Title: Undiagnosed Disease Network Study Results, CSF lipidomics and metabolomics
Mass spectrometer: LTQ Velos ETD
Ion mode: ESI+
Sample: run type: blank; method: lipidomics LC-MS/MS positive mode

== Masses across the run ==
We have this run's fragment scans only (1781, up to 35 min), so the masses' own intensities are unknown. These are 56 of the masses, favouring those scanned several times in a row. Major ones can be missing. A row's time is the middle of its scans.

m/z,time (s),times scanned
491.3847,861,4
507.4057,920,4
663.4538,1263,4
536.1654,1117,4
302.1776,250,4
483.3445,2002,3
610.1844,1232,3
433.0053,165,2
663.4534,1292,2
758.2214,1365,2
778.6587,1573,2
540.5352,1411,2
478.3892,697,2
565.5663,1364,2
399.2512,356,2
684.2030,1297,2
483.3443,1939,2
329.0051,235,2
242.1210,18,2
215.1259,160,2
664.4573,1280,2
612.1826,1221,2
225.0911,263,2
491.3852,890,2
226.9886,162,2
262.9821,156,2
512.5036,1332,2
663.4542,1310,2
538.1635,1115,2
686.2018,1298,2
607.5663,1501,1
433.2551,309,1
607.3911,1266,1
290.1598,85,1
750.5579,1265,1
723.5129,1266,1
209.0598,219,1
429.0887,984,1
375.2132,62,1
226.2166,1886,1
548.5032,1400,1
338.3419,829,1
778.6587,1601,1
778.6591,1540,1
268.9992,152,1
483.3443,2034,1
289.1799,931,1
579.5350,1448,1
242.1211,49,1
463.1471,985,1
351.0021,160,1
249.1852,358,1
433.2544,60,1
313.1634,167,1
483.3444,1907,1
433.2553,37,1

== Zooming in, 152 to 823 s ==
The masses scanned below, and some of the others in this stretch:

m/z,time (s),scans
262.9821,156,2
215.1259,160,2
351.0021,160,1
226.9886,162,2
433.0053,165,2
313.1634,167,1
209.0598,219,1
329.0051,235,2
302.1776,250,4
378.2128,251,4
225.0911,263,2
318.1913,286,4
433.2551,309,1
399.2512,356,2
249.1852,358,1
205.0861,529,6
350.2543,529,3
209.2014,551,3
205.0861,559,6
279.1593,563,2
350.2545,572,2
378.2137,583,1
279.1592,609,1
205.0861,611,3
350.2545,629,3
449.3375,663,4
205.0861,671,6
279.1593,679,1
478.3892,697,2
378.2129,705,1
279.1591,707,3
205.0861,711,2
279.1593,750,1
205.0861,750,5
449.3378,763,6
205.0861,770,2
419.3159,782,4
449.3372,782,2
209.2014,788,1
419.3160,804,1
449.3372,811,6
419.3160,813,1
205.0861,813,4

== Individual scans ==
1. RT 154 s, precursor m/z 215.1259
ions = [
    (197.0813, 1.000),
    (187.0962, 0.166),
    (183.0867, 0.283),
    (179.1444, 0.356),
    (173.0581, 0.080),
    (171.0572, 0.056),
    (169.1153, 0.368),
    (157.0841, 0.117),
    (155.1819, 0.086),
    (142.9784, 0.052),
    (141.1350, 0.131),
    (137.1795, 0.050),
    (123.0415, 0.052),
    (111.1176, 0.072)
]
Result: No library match. Formula: undetermined. Mass differences fit C2H4 to 187.0962.

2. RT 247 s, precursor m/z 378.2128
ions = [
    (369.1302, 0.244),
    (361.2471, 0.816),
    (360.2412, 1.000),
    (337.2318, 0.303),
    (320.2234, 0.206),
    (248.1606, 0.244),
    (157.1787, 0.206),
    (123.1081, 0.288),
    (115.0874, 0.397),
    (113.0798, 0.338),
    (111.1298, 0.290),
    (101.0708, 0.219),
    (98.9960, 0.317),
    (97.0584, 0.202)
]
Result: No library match. Formula: undetermined. Small ions: 115.0874 C5H11N2O+, 101.0708 C4H9N2O+.

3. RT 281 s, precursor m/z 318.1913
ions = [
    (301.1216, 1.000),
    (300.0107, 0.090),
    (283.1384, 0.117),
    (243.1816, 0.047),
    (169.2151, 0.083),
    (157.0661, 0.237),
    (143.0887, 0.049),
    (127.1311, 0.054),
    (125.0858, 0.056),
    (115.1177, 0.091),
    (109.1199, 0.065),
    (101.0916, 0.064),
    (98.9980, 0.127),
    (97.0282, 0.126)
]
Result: The ion is C15H28NO6+. A better scan would help confirm this. Some main peaks are unassigned, so the spectrum may be mixed.

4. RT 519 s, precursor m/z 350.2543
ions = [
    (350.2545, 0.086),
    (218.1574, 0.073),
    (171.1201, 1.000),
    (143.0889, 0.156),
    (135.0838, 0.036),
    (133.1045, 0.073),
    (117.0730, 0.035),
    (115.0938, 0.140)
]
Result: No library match. Ranked ion formulas (unconfirmed): C21H36NOS+ 0.17.

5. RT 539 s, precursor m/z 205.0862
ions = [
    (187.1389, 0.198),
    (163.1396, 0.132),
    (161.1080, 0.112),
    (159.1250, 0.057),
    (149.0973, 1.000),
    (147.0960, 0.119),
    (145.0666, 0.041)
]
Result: Tentative composition C12H13O3+. A better scan would help confirm this.
Annotated peaks:
  m/z 149.0973 C10H13O+ (C2O2 lost)

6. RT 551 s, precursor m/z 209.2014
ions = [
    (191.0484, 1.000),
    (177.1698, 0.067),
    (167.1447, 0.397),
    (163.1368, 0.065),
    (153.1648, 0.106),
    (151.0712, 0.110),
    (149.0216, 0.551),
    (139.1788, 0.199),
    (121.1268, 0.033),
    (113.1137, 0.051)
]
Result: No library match. Formula: undetermined. Small ions: 153.1648 C11H21+.

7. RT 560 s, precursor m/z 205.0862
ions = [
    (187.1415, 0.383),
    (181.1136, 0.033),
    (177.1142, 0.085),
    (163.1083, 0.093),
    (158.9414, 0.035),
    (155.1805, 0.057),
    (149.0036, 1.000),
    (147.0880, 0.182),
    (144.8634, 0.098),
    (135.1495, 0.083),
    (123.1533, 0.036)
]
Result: Tentative composition C12H13O3+. A better scan would help confirm this. Some main peaks are unassigned, so the spectrum may be mixed.

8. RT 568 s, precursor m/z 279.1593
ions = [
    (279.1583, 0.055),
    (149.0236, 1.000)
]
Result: Ion C16H23O4+, likely [M+H]+ of C16H22O4; structure open. Class: Benzene and substituted derivatives.
Annotated peaks:
  m/z 279.1583 C16H23O4+ (precursor)
  m/z 149.0236 C8H5O3+
Possible structures for C16H22O4 [M+H]+ (probability):
  Diisobutyl phthalate, CC(C)COC(=O)c1ccccc1C(=O)OCC(C)C, p=0.26
  Dibutyl phthalate, CCCCOC(=O)c1ccccc1C(=O)OCCCC, p=0.05
  Octyl hydrogen phthalate, CCCCCCCCOC(=O)c1ccccc1C(=O)O, p=0.05
  something else, p=0.64

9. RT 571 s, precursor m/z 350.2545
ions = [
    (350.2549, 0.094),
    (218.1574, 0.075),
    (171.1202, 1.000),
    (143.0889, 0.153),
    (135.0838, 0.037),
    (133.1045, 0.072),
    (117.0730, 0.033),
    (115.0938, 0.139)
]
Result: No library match. Ranked ion formulas (unconfirmed): C21H36NOS+ 0.16.

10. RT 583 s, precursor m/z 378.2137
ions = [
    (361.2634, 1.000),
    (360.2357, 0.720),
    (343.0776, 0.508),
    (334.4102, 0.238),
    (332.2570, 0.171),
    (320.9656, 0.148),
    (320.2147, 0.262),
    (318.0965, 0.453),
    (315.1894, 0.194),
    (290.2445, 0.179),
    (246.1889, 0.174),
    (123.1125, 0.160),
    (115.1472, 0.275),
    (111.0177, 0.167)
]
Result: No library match. Formula: undetermined. Small ions: 115.1472 C8H19+, 111.0177 C4H3N2O2+.

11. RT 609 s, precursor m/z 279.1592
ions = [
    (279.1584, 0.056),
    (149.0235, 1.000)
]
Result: Ion C16H23O4+, likely [M+H]+ of C16H22O4; structure open. Class: Benzene and substituted derivatives.
Annotated peaks:
  m/z 279.1584 C16H23O4+ (precursor)
  m/z 149.0235 C8H5O3+

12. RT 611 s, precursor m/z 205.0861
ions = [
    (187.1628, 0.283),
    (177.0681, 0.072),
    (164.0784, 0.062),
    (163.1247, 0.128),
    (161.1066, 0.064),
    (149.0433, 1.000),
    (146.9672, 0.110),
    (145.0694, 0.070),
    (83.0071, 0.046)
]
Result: Tentative composition C12H13O3+. A better scan would help confirm this. Some main peaks are unassigned, so the spectrum may be mixed.

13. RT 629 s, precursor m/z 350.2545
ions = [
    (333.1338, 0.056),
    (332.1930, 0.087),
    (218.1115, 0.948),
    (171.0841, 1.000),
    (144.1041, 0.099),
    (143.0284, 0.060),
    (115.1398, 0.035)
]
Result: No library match. Ranked ion formulas (unconfirmed): C21H36NOS+ 0.25.

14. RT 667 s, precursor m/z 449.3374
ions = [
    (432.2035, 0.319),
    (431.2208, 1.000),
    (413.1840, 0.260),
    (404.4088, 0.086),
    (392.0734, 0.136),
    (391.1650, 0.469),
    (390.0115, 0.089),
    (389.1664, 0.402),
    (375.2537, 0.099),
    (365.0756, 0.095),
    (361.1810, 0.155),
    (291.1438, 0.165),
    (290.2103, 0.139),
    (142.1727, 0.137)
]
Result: Tentative composition C26H45N2O4+. A better scan would help confirm this. Some main peaks are unassigned, so the spectrum may be mixed.

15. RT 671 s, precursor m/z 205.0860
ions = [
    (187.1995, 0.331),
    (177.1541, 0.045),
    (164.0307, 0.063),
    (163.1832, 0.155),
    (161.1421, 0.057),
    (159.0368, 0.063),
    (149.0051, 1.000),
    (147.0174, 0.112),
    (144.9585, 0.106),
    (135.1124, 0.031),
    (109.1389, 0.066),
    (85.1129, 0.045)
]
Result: Tentative composition C12H13O3+. A better scan would help confirm this. Some main peaks are unassigned, so the spectrum may be mixed.

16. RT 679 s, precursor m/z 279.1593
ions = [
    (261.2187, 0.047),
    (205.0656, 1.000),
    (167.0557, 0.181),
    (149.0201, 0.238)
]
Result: The ion is C16H23O4+. A better scan would help confirm this. Some main peaks are unassigned, so the spectrum may be mixed.

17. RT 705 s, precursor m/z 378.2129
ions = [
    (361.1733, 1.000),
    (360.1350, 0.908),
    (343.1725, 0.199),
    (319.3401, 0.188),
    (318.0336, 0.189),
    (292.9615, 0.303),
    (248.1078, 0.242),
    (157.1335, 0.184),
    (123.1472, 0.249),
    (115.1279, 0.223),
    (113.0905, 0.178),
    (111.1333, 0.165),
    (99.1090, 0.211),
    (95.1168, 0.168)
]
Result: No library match. Formula: undetermined.

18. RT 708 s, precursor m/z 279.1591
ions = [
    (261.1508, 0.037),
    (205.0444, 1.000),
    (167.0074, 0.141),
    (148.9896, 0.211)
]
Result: The ion is C16H23O4+. A better scan would help confirm this. Some main peaks are unassigned, so the spectrum may be mixed.

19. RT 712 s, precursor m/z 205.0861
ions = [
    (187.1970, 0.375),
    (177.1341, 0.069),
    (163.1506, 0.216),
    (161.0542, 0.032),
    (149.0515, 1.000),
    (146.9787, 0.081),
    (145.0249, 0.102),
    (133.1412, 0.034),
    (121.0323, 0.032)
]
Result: Tentative composition C12H13O3+. A better scan would help confirm this. Some main peaks are unassigned, so the spectrum may be mixed.

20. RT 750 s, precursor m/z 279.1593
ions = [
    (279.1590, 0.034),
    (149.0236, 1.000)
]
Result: Ion C16H23O4+, likely [M+H]+ of C16H22O4; structure open. Class: Benzene and substituted derivatives.
Annotated peaks:
  m/z 279.1590 C16H23O4+ (precursor)
  m/z 149.0236 C8H5O3+
Possible structures for C16H22O4 [M+H]+ (probability):
  Diisobutyl phthalate, CC(C)COC(=O)c1ccccc1C(=O)OCC(C)C, p=0.26
  Dibutyl phthalate, CCCCOC(=O)c1ccccc1C(=O)OCCCC, p=0.05
  Octyl hydrogen phthalate, CCCCCCCCOC(=O)c1ccccc1C(=O)O, p=0.05
  something else, p=0.64

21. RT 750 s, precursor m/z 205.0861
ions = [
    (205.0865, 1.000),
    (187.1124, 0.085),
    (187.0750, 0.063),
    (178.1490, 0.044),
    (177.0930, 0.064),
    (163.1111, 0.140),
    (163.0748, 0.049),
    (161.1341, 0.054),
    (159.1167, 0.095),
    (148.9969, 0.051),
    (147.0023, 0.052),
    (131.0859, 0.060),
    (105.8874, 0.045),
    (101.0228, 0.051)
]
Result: Tentative composition C12H13O3+. A better scan would help confirm this.

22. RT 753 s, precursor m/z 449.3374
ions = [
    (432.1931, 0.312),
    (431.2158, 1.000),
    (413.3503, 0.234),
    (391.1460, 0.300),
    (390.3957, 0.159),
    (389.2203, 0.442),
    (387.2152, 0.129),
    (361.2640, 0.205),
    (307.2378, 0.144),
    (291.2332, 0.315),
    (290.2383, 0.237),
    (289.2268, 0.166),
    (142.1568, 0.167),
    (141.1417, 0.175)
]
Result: Tentative composition C26H45N2O4+. A better scan would help confirm this. Some main peaks are unassigned, so the spectrum may be mixed.

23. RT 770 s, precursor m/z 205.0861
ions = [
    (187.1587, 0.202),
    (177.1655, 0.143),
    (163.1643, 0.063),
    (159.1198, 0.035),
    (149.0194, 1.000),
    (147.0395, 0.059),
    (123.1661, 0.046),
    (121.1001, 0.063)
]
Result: Tentative composition C12H13O3+. May be an in-source fragment. Some main peaks are unassigned, so the spectrum may be mixed.

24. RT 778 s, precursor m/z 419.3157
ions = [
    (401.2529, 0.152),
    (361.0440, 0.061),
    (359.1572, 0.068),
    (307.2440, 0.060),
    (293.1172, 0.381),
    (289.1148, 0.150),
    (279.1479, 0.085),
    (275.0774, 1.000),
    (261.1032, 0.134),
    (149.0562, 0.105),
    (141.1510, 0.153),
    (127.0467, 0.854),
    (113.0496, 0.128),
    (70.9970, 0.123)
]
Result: The ion is C26H43O4+. A better scan would help confirm this. Some main peaks are unassigned, so the spectrum may be mixed.

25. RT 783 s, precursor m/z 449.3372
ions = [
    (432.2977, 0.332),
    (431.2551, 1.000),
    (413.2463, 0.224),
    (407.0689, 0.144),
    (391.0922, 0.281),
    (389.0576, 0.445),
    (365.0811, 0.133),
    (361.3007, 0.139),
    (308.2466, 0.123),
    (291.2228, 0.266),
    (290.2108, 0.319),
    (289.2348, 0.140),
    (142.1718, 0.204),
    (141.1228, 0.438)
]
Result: Tentative composition C26H45N2O4+. A better scan would help confirm this. Some main peaks are unassigned, so the spectrum may be mixed.

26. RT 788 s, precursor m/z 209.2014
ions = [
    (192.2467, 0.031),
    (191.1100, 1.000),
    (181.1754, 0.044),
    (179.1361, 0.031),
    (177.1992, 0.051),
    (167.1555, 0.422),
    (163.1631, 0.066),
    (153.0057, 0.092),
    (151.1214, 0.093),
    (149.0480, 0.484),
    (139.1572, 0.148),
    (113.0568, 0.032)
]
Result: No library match. Formula: undetermined. Mass differences fit C3H6 to 167.1555. Small ions: 167.1555 C10H19N2+.

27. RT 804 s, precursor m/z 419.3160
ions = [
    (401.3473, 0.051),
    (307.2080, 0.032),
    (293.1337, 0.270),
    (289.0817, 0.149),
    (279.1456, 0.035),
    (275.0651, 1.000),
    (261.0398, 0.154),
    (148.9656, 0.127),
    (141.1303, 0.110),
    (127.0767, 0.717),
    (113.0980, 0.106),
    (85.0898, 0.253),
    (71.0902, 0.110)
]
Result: The ion is C26H43O4+. A better scan would help confirm this. Some main peaks are unassigned, so the spectrum may be mixed.

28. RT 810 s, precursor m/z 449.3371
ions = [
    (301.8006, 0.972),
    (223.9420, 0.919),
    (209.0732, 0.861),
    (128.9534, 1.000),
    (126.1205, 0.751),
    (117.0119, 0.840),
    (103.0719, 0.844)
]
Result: Tentative composition C26H45N2O4+. A better scan would help confirm this.

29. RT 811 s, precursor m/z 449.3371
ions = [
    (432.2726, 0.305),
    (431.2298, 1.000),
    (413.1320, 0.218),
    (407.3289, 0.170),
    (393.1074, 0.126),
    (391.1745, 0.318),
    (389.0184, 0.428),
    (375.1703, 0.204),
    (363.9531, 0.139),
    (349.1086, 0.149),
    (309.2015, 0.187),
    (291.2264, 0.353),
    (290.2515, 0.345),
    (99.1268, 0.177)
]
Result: Tentative composition C26H45N2O4+. A better scan would help confirm this. Some main peaks are unassigned, so the spectrum may be mixed.

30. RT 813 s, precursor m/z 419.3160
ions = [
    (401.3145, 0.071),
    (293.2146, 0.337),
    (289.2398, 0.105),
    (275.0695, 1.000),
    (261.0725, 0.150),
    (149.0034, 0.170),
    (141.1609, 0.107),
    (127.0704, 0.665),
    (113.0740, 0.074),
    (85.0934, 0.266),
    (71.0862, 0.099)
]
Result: The ion is C26H43O4+. A better scan would help confirm this. Some main peaks are unassigned, so the spectrum may be mixed.

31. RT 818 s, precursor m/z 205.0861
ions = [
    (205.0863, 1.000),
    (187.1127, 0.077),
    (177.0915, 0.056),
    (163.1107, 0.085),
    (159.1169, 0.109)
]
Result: Tentative composition C12H13O3+. A better scan would help confirm this.

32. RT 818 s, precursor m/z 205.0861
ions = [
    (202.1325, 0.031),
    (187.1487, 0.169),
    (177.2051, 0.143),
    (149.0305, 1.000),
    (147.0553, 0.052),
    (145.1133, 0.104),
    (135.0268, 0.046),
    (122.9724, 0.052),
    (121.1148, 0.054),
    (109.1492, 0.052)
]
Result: The ion is C12H13O3+. A better scan would help confirm this. Some main peaks are unassigned, so the spectrum may be mixed.

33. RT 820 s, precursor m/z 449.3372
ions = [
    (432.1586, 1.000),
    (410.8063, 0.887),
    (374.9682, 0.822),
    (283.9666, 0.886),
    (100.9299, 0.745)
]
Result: Tentative composition C26H45N2O4+. A better scan would help confirm this.

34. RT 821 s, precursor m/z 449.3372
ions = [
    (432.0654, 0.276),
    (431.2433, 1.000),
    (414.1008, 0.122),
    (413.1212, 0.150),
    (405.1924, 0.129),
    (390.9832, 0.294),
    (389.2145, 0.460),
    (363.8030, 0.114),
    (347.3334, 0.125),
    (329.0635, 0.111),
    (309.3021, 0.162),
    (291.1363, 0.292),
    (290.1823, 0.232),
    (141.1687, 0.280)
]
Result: Tentative composition C26H45N2O4+. A better scan would help confirm this. Some main peaks are unassigned, so the spectrum may be mixed.

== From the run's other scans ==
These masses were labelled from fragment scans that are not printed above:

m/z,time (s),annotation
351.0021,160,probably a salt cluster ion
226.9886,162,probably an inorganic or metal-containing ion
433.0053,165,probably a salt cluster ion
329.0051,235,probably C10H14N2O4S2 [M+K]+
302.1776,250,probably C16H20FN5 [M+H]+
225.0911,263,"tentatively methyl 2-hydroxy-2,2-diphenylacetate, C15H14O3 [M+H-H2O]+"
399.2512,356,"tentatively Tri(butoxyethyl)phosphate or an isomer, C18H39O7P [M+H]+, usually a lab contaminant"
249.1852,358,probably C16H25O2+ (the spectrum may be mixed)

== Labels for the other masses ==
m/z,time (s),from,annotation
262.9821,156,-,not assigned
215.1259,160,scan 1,not assigned
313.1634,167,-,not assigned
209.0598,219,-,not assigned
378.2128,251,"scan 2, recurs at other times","not assigned (perhaps background, or a peak's tail)"
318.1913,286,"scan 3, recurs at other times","probably C15H28NO6+ (the spectrum may be mixed) (perhaps background, or a peak's tail)"
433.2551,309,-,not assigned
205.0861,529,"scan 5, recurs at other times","tentatively C12H13O3+ (perhaps background, or a peak's tail)"
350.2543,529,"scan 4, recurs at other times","not assigned (perhaps background, or a peak's tail)"
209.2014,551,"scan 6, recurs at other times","not assigned (perhaps background, or a peak's tail)"
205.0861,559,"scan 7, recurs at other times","tentatively C12H13O3+ (the spectrum may be mixed) (perhaps background, or a peak's tail)"
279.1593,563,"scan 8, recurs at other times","probably C16H22O4 [M+H]+ (perhaps background, or a peak's tail)"
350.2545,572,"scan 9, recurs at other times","not assigned (perhaps background, or a peak's tail)"
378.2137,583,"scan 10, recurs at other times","not assigned (perhaps background, or a peak's tail)"
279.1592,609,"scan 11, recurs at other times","probably C16H22O4 [M+H]+ (perhaps background, or a peak's tail)"
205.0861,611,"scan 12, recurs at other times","tentatively C12H13O3+ (the spectrum may be mixed) (perhaps background, or a peak's tail)"
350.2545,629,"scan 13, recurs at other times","not assigned (perhaps background, or a peak's tail)"
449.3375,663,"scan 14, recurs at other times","tentatively C26H45N2O4+ (the spectrum may be mixed) (perhaps background, or a peak's tail)"
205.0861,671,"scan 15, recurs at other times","tentatively C12H13O3+ (the spectrum may be mixed) (perhaps background, or a peak's tail)"
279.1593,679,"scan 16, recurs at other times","probably C16H23O4+ (the spectrum may be mixed) (perhaps background, or a peak's tail)"
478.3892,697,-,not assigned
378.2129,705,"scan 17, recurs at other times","not assigned (perhaps background, or a peak's tail)"
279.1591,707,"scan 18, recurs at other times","probably C16H23O4+ (the spectrum may be mixed) (perhaps background, or a peak's tail)"
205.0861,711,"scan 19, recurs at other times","tentatively C12H13O3+ (the spectrum may be mixed) (perhaps background, or a peak's tail)"
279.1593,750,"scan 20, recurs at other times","probably C16H22O4 [M+H]+ (perhaps background, or a peak's tail)"
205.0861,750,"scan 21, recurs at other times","tentatively C12H13O3+ (perhaps background, or a peak's tail)"
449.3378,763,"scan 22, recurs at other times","tentatively C26H45N2O4+ (the spectrum may be mixed) (perhaps background, or a peak's tail)"
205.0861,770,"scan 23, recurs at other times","tentatively C12H13O3+ (the spectrum may be mixed) (perhaps background, or a peak's tail)"
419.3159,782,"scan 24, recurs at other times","probably C26H43O4+ (the spectrum may be mixed) (perhaps background, or a peak's tail)"
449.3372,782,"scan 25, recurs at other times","tentatively C26H45N2O4+ (the spectrum may be mixed) (perhaps background, or a peak's tail)"
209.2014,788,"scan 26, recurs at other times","not assigned (perhaps background, or a peak's tail)"
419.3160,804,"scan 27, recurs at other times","probably C26H43O4+ (the spectrum may be mixed) (perhaps background, or a peak's tail)"
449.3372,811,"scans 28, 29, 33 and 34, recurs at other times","tentatively C26H45N2O4+ (perhaps background, or a peak's tail)"
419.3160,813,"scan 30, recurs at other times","probably C26H43O4+ (the spectrum may be mixed) (perhaps background, or a peak's tail)"
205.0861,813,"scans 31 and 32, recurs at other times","tentatively C12H13O3+ (perhaps background, or a peak's tail)"